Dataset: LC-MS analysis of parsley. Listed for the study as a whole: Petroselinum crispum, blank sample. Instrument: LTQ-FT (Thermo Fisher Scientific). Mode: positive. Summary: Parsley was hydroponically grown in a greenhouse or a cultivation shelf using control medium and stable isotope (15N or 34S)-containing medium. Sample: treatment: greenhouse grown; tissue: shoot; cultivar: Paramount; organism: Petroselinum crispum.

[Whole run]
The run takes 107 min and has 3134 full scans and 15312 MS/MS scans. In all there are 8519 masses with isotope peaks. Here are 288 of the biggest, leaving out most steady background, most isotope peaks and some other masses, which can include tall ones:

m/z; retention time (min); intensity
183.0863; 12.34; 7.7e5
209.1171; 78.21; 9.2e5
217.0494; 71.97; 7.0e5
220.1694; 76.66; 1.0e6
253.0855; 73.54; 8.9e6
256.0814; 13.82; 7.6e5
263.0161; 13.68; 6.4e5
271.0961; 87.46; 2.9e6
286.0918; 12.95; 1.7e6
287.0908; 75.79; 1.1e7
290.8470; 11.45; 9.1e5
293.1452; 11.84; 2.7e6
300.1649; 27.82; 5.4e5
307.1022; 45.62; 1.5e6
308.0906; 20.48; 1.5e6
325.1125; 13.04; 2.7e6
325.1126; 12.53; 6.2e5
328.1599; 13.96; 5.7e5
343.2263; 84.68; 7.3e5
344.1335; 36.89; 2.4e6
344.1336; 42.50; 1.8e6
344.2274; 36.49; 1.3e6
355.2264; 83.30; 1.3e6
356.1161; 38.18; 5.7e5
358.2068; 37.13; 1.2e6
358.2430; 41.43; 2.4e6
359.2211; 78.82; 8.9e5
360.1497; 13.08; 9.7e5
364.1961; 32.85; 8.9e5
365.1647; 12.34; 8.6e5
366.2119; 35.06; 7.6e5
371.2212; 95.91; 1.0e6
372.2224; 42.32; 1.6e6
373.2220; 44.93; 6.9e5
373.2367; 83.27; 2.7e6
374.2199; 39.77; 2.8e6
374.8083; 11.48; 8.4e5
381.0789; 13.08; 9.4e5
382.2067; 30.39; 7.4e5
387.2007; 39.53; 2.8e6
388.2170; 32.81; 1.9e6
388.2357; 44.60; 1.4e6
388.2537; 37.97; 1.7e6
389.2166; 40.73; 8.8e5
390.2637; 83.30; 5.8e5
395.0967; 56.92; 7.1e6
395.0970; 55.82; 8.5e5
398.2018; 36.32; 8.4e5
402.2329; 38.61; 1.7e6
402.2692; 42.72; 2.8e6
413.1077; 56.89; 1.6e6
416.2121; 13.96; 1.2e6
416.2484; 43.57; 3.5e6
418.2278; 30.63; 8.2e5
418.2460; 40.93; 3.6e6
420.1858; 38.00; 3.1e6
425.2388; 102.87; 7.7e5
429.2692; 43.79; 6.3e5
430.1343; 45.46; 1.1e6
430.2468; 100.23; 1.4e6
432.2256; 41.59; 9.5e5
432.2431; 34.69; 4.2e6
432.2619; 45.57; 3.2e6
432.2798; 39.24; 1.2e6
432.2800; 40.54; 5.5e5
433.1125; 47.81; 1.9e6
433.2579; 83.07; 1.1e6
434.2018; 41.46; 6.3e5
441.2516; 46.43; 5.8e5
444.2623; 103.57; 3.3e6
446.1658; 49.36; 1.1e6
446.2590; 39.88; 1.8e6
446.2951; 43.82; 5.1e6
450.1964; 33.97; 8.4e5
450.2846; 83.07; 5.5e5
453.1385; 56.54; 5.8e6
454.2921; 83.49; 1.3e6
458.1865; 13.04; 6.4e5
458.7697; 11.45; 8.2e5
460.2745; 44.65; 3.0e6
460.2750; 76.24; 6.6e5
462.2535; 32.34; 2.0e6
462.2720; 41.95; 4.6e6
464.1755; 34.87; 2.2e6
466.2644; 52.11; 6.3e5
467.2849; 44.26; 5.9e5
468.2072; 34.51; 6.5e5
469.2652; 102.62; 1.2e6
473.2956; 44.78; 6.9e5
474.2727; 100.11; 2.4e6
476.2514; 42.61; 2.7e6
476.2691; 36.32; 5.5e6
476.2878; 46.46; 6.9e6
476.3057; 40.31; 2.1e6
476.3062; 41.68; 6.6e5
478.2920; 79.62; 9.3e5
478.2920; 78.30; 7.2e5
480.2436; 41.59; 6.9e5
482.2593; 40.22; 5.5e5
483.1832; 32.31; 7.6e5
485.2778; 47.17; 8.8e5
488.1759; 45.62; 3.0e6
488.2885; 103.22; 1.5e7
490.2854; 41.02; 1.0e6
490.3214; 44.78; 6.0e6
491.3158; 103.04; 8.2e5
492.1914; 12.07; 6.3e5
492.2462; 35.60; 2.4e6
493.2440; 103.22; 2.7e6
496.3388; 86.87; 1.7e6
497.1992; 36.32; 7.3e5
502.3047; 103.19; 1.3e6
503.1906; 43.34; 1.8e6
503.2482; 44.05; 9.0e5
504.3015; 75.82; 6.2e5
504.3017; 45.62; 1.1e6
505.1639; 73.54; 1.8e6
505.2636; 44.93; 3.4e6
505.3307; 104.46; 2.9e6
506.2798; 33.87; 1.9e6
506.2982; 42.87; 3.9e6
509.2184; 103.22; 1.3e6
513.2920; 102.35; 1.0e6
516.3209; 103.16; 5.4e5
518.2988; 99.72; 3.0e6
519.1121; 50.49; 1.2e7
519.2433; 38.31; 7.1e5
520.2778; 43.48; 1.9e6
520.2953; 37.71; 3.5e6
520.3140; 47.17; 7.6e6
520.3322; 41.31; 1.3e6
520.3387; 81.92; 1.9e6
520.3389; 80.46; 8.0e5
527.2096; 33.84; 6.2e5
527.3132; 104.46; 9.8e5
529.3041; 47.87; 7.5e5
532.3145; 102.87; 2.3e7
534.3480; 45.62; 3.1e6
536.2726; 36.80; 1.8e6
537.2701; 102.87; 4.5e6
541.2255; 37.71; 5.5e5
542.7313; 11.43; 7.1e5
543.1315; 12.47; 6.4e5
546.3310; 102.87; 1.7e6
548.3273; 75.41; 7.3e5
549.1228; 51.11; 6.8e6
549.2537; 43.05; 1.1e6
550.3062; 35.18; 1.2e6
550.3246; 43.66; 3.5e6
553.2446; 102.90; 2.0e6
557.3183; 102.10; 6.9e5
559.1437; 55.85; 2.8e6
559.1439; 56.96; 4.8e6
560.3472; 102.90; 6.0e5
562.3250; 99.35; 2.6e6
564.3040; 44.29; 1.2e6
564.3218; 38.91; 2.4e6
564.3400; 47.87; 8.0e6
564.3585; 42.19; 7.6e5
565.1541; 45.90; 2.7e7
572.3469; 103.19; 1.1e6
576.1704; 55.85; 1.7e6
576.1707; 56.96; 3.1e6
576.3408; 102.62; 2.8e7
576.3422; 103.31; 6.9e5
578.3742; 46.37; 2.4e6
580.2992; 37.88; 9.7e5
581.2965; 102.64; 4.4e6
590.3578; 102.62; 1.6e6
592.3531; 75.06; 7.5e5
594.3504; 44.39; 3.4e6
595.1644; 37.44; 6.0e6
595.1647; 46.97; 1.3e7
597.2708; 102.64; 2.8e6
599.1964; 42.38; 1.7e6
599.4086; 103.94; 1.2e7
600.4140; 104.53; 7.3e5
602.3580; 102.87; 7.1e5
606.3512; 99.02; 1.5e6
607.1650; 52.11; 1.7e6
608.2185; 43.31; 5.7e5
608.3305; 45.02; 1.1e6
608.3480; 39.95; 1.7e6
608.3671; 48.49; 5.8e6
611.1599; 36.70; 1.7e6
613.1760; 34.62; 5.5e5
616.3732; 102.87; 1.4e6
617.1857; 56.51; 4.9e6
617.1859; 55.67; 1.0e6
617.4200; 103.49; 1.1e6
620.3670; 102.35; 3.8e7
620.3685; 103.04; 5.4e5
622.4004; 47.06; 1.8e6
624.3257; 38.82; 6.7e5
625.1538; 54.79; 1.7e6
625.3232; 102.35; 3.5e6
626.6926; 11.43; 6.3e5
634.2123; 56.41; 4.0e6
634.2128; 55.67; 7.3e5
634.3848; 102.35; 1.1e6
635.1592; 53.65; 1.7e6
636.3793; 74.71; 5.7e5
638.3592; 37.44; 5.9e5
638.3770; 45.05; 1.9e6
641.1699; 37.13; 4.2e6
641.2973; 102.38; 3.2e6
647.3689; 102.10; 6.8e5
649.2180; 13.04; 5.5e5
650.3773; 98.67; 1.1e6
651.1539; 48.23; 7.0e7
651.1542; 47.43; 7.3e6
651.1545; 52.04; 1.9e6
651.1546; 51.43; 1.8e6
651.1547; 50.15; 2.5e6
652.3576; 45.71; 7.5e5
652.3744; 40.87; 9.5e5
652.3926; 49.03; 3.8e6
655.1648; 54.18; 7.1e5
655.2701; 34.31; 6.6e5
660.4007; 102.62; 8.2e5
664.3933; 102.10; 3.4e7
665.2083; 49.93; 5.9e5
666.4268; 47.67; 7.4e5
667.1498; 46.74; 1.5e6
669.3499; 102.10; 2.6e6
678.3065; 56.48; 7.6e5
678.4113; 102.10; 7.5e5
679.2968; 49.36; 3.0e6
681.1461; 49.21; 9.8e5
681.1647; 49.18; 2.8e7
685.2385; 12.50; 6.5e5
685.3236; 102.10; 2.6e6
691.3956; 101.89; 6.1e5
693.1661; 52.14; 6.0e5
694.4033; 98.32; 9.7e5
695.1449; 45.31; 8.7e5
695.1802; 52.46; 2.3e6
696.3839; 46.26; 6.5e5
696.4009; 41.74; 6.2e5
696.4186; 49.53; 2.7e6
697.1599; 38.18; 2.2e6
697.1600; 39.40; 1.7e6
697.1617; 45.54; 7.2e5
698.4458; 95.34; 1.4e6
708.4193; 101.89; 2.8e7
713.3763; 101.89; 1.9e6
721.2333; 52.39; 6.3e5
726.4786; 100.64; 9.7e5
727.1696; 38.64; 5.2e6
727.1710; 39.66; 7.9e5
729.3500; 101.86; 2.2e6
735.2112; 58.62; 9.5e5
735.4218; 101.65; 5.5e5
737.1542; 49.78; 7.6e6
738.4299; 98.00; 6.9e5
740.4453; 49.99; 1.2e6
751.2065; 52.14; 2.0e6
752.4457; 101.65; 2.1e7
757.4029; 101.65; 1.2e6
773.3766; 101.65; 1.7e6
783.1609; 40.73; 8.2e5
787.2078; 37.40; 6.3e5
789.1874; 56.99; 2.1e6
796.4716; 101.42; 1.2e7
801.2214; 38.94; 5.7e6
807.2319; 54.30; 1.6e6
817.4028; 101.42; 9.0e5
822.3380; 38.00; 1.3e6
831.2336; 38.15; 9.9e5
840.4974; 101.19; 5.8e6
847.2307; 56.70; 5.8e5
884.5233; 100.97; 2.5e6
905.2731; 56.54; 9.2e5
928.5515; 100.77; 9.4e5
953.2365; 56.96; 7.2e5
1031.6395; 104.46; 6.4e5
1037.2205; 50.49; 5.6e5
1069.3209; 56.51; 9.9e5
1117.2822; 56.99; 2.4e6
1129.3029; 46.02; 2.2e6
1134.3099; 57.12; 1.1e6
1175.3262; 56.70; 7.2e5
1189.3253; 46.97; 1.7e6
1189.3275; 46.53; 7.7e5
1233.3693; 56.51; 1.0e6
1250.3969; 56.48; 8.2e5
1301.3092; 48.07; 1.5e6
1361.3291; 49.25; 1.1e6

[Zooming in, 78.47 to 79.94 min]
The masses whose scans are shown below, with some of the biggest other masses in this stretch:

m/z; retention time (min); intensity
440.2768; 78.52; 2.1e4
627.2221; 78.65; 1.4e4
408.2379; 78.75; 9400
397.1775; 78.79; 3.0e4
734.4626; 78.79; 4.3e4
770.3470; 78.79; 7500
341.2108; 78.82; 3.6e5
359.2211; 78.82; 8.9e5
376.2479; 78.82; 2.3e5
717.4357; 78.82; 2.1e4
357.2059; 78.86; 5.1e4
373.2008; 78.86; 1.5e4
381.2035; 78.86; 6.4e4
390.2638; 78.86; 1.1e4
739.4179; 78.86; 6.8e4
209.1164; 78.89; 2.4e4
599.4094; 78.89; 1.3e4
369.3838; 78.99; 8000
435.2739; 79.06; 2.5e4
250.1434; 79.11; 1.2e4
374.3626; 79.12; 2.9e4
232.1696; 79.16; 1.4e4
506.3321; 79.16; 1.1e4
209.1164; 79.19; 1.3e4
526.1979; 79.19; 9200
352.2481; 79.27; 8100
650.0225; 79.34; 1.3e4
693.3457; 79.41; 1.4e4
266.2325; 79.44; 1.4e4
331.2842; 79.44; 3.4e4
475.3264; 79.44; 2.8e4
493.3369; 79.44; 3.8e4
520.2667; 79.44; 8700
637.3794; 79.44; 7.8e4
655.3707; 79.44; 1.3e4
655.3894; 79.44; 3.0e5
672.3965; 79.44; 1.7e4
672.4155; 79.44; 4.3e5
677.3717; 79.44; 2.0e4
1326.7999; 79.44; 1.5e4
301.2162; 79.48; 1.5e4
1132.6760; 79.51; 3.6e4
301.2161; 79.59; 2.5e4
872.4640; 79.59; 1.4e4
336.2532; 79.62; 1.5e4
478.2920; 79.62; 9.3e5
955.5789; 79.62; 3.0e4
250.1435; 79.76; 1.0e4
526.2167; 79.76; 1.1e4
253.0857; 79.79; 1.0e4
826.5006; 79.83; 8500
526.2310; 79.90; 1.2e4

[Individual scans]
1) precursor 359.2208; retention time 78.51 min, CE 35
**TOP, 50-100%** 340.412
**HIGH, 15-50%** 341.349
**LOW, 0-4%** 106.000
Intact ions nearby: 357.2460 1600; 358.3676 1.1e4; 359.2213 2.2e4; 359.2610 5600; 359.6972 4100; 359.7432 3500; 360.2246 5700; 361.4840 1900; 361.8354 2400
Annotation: Ion formula probably C22H31O4+. A better scan would help confirm this. Much of the strong signal is not assigned to this ion.

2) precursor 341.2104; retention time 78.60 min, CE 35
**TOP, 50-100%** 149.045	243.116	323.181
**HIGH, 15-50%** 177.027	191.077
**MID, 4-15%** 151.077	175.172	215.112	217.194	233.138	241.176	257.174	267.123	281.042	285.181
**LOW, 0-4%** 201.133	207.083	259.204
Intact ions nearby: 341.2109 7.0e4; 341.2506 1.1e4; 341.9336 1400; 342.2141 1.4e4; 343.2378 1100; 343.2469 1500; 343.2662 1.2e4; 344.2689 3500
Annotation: Ion formula probably C22H29O3+. This ion alone may not settle the call. Much of the strong signal is not assigned to this ion.

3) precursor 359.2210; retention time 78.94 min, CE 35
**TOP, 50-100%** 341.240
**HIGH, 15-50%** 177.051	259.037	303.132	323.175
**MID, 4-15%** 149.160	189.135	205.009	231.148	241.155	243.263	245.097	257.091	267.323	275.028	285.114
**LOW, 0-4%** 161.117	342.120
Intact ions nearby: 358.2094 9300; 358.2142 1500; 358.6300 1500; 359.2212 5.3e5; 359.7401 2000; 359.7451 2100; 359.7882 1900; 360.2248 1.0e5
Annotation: Ion formula probably C22H31O4+. A better scan would help confirm this. Much of the strong signal is not assigned to this ion.

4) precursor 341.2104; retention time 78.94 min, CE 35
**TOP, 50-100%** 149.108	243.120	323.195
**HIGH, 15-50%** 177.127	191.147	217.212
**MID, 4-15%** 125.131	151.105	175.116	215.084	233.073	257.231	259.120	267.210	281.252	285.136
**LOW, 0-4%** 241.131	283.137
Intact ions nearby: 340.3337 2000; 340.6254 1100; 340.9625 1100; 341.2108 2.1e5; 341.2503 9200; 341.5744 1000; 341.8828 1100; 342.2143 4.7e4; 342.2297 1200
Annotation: Ion formula probably C22H29O3+. Much of the strong signal is not assigned to this ion.

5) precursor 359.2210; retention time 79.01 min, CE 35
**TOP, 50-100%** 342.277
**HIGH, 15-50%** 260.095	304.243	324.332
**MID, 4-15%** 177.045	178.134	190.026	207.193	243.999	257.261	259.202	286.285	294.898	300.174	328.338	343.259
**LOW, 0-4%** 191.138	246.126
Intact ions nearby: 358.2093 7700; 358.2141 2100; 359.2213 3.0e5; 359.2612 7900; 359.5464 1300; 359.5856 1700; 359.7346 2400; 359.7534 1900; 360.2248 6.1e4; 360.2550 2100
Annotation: Ion formula probably C22H31O4+. A better scan would help confirm this. Much of the strong signal is not assigned to this ion.

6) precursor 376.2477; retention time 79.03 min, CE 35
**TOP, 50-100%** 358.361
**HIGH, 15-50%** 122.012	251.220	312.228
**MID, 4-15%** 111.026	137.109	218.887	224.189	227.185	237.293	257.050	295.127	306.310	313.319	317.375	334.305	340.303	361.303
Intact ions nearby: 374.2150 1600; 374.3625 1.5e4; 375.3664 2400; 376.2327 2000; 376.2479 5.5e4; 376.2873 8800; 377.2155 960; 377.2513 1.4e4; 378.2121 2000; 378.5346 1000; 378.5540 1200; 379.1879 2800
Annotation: Ion formula probably C22H34NO4+. This ion alone may not settle the call. Much of the strong signal is not assigned to this ion.

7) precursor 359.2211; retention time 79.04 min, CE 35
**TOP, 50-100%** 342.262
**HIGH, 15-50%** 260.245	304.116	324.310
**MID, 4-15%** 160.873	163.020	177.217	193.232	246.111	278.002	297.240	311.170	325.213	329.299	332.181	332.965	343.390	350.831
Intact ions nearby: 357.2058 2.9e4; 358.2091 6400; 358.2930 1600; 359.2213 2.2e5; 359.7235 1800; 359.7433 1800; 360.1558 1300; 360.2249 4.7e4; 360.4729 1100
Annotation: Ion formula probably C22H31O4+. A better scan would help confirm this. Much of the strong signal is not assigned to this ion.

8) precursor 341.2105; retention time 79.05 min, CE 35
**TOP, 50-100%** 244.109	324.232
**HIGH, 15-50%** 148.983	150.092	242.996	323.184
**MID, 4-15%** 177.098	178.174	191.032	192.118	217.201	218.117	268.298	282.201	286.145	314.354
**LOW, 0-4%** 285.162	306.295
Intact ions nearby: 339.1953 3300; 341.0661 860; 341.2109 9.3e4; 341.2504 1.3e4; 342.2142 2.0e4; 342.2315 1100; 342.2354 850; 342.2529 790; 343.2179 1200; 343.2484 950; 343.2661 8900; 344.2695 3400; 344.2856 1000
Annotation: Ion formula probably C22H29O3+. This ion alone may not settle the call. Much of the strong signal is not assigned to this ion.

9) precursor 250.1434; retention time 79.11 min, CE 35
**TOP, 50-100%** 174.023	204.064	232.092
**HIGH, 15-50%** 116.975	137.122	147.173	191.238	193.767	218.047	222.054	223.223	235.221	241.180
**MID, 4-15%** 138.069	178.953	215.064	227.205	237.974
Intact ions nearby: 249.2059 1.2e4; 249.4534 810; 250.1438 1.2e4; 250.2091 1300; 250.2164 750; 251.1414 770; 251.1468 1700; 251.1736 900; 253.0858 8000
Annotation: Ion formula probably C14H20NO3+. Much of the strong signal is not assigned to this ion.

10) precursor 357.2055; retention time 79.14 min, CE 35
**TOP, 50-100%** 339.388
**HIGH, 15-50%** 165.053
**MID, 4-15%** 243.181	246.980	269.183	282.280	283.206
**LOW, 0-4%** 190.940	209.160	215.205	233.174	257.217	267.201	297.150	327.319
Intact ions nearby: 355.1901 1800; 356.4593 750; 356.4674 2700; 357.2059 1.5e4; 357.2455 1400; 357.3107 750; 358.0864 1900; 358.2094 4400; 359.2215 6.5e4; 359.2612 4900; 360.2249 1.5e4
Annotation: Ion formula probably C22H29O4+. Much of the strong signal is not assigned to this ion.

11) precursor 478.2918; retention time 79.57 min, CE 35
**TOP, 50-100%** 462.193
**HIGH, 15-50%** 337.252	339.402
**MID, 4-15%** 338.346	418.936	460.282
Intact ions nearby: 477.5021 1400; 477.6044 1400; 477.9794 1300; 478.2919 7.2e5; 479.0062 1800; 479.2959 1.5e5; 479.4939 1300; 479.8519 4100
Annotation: Ion formula probably C23H45NO7P+. A better scan would help confirm this. Much of the strong signal is not assigned to this ion.

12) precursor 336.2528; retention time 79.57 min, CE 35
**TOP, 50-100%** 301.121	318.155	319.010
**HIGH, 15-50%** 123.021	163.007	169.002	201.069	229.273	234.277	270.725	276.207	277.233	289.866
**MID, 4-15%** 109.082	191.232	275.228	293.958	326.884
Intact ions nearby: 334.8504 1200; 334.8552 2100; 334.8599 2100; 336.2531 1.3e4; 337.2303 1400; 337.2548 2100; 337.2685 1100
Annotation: Ion formula probably C20H34NO3+. Much of the strong signal is not assigned to this ion.

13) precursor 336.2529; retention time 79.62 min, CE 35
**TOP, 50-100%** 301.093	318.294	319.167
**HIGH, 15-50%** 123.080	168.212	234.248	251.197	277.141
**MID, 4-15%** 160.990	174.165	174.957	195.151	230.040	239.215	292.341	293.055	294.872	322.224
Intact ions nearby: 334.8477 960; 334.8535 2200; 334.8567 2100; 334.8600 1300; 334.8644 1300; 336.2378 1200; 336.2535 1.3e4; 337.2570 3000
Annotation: Ion formula probably C20H34NO3+. Much of the strong signal is not assigned to this ion.

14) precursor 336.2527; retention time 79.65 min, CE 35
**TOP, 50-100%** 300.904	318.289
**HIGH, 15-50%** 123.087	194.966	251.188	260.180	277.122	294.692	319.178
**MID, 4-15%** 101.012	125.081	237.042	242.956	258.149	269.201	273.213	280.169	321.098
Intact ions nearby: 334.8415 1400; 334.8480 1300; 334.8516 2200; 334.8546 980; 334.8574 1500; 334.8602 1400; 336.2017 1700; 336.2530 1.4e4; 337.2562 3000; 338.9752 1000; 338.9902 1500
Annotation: Ion formula probably C20H34NO3+. Much of the strong signal is not assigned to this ion.

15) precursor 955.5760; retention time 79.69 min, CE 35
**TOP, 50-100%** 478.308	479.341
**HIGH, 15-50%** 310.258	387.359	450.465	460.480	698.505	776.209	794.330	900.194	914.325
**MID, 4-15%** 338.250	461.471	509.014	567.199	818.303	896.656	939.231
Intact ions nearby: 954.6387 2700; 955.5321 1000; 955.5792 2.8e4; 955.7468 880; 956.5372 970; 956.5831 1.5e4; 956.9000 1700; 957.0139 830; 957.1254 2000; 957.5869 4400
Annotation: Ion formula probably C46H89N2O14P2+. This ion alone may not settle the call.

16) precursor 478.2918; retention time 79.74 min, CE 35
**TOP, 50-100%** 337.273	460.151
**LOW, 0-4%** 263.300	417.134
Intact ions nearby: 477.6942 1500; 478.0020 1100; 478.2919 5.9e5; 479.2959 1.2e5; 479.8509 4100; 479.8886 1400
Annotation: [M+H]+ of LPE 18:2, C23H44NO7P (rule-based lipid annotation). The chain is known only by its carbons and double bonds.
Annotated peaks:
  337.273 C21H37O3+

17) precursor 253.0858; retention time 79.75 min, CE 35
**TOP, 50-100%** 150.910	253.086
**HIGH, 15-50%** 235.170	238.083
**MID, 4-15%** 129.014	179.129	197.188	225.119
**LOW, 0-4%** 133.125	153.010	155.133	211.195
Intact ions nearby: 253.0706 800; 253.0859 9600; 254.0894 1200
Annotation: Ion formula probably C16H13O3+. A better scan would help confirm this. Much of the strong signal is not assigned to this ion.

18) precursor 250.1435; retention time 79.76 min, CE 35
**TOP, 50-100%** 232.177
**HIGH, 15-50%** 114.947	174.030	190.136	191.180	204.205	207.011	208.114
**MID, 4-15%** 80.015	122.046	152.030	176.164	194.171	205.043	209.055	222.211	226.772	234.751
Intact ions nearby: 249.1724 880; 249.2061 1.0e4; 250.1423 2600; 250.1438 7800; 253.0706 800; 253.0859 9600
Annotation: Ion formula probably C14H20NO3+. Much of the strong signal is not assigned to this ion.

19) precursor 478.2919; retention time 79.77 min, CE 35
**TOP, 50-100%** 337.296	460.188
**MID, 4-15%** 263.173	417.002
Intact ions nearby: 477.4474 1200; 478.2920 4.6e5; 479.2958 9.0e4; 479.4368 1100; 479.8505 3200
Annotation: Ion formula probably C23H45NO7P+. A better scan would help confirm this. Much of the strong signal is not assigned to this ion.

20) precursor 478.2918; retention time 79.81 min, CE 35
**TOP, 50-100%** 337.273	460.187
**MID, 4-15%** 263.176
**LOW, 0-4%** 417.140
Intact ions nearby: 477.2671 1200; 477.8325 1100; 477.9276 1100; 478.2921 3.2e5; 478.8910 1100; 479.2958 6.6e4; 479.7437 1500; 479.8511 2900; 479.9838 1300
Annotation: Ion formula probably C23H45NO7P+. A better scan would help confirm this. Much of the strong signal is not assigned to this ion.

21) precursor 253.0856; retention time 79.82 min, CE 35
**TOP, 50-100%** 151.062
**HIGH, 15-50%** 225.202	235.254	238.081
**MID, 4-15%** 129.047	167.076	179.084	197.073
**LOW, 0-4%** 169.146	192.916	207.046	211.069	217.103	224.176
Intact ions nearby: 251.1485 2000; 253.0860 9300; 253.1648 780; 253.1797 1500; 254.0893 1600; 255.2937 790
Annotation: Ion formula probably C16H13O3+. A better scan would help confirm this. Much of the strong signal is not assigned to this ion.

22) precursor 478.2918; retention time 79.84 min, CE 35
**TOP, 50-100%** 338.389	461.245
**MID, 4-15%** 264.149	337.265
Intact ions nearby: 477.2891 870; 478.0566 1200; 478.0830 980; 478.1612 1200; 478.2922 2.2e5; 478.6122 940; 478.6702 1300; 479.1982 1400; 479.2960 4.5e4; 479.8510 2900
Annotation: Ion formula probably C23H45NO7P+. A better scan would help confirm this. Much of the strong signal is not assigned to this ion.

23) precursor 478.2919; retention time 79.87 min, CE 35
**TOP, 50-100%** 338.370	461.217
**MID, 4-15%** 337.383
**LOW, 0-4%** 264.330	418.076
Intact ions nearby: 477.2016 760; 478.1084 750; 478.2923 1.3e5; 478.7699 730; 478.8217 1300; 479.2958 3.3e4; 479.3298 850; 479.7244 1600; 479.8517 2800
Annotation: Ion formula probably C23H45NO7P+. A better scan would help confirm this. Much of the strong signal is not assigned to this ion.

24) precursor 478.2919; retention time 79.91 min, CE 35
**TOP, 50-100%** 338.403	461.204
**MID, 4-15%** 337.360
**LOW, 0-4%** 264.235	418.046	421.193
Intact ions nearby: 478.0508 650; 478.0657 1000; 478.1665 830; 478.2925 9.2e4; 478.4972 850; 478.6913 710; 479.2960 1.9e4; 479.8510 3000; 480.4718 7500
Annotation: Ion formula probably C23H45NO7P+. A better scan would help confirm this. Much of the strong signal is not assigned to this ion.

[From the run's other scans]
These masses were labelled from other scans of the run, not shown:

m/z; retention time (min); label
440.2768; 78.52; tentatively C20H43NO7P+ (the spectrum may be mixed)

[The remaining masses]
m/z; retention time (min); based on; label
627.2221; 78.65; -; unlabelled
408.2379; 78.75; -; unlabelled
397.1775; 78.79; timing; probably [M+K]+ of the molecule that gives 359.2211 (tentatively C22H30O4)
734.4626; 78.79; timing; probably [2M+NH4]+ of the molecule that gives 359.2211 (tentatively C22H30O4)
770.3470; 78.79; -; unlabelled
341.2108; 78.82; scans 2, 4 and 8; tentatively C22H29O3+ (the spectrum may be mixed)
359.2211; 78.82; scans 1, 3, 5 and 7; tentatively C22H31O4+ (the spectrum may be mixed), which with 381.2035, 397.1775, 717.4357, 739.4179 and 734.4626 fits [M+H]+ of C22H30O4
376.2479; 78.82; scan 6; tentatively C22H34NO4+ (the spectrum may be mixed)
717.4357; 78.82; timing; probably [2M+H]+ of the molecule that gives 359.2211 (tentatively C22H30O4)
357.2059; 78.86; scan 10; tentatively C22H29O4+ (the spectrum may be mixed)
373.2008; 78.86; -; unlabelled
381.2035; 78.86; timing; probably [M+Na]+ of the molecule that gives 359.2211 (tentatively C22H30O4)
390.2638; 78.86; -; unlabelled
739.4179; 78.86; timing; probably [2M+Na]+ of the molecule that gives 359.2211 (tentatively C22H30O4)
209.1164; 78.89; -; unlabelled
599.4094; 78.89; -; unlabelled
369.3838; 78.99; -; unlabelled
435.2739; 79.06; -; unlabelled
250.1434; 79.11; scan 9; tentatively C14H20NO3+ (the spectrum may be mixed)
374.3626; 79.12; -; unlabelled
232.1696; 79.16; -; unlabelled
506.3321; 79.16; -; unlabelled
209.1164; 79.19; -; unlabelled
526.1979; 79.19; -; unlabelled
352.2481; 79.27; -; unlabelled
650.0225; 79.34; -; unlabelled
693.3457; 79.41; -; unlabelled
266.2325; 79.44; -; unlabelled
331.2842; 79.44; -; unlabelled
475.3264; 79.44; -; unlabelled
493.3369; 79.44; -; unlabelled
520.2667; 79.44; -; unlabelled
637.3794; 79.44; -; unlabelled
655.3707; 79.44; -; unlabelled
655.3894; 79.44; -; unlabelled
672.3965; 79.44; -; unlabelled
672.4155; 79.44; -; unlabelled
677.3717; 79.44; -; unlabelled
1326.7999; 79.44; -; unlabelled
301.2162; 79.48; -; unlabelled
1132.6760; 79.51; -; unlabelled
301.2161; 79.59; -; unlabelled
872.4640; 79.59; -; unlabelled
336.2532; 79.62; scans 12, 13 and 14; tentatively C20H34NO3+ (the spectrum may be mixed)
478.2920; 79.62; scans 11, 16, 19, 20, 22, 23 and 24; LPE 18:2, C23H44NO7P [M+H]+
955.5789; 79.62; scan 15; tentatively C46H89N2O14P2+
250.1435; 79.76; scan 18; tentatively C14H20NO3+ (the spectrum may be mixed)
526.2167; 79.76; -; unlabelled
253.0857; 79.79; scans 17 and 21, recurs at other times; tentatively C16H13O3+ (the spectrum may be mixed) (perhaps background, or a peak's tail)
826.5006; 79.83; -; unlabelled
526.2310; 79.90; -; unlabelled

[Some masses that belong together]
- At 78.82 min, 6 masses probably come from one molecule, C22H30O4: 359.2211 [M+H]+, 381.2035 [M+Na]+, 397.1775 [M+K]+, 717.4357 [2M+H]+, 739.4179 [2M+Na]+ and 734.4626 [2M+NH4]+.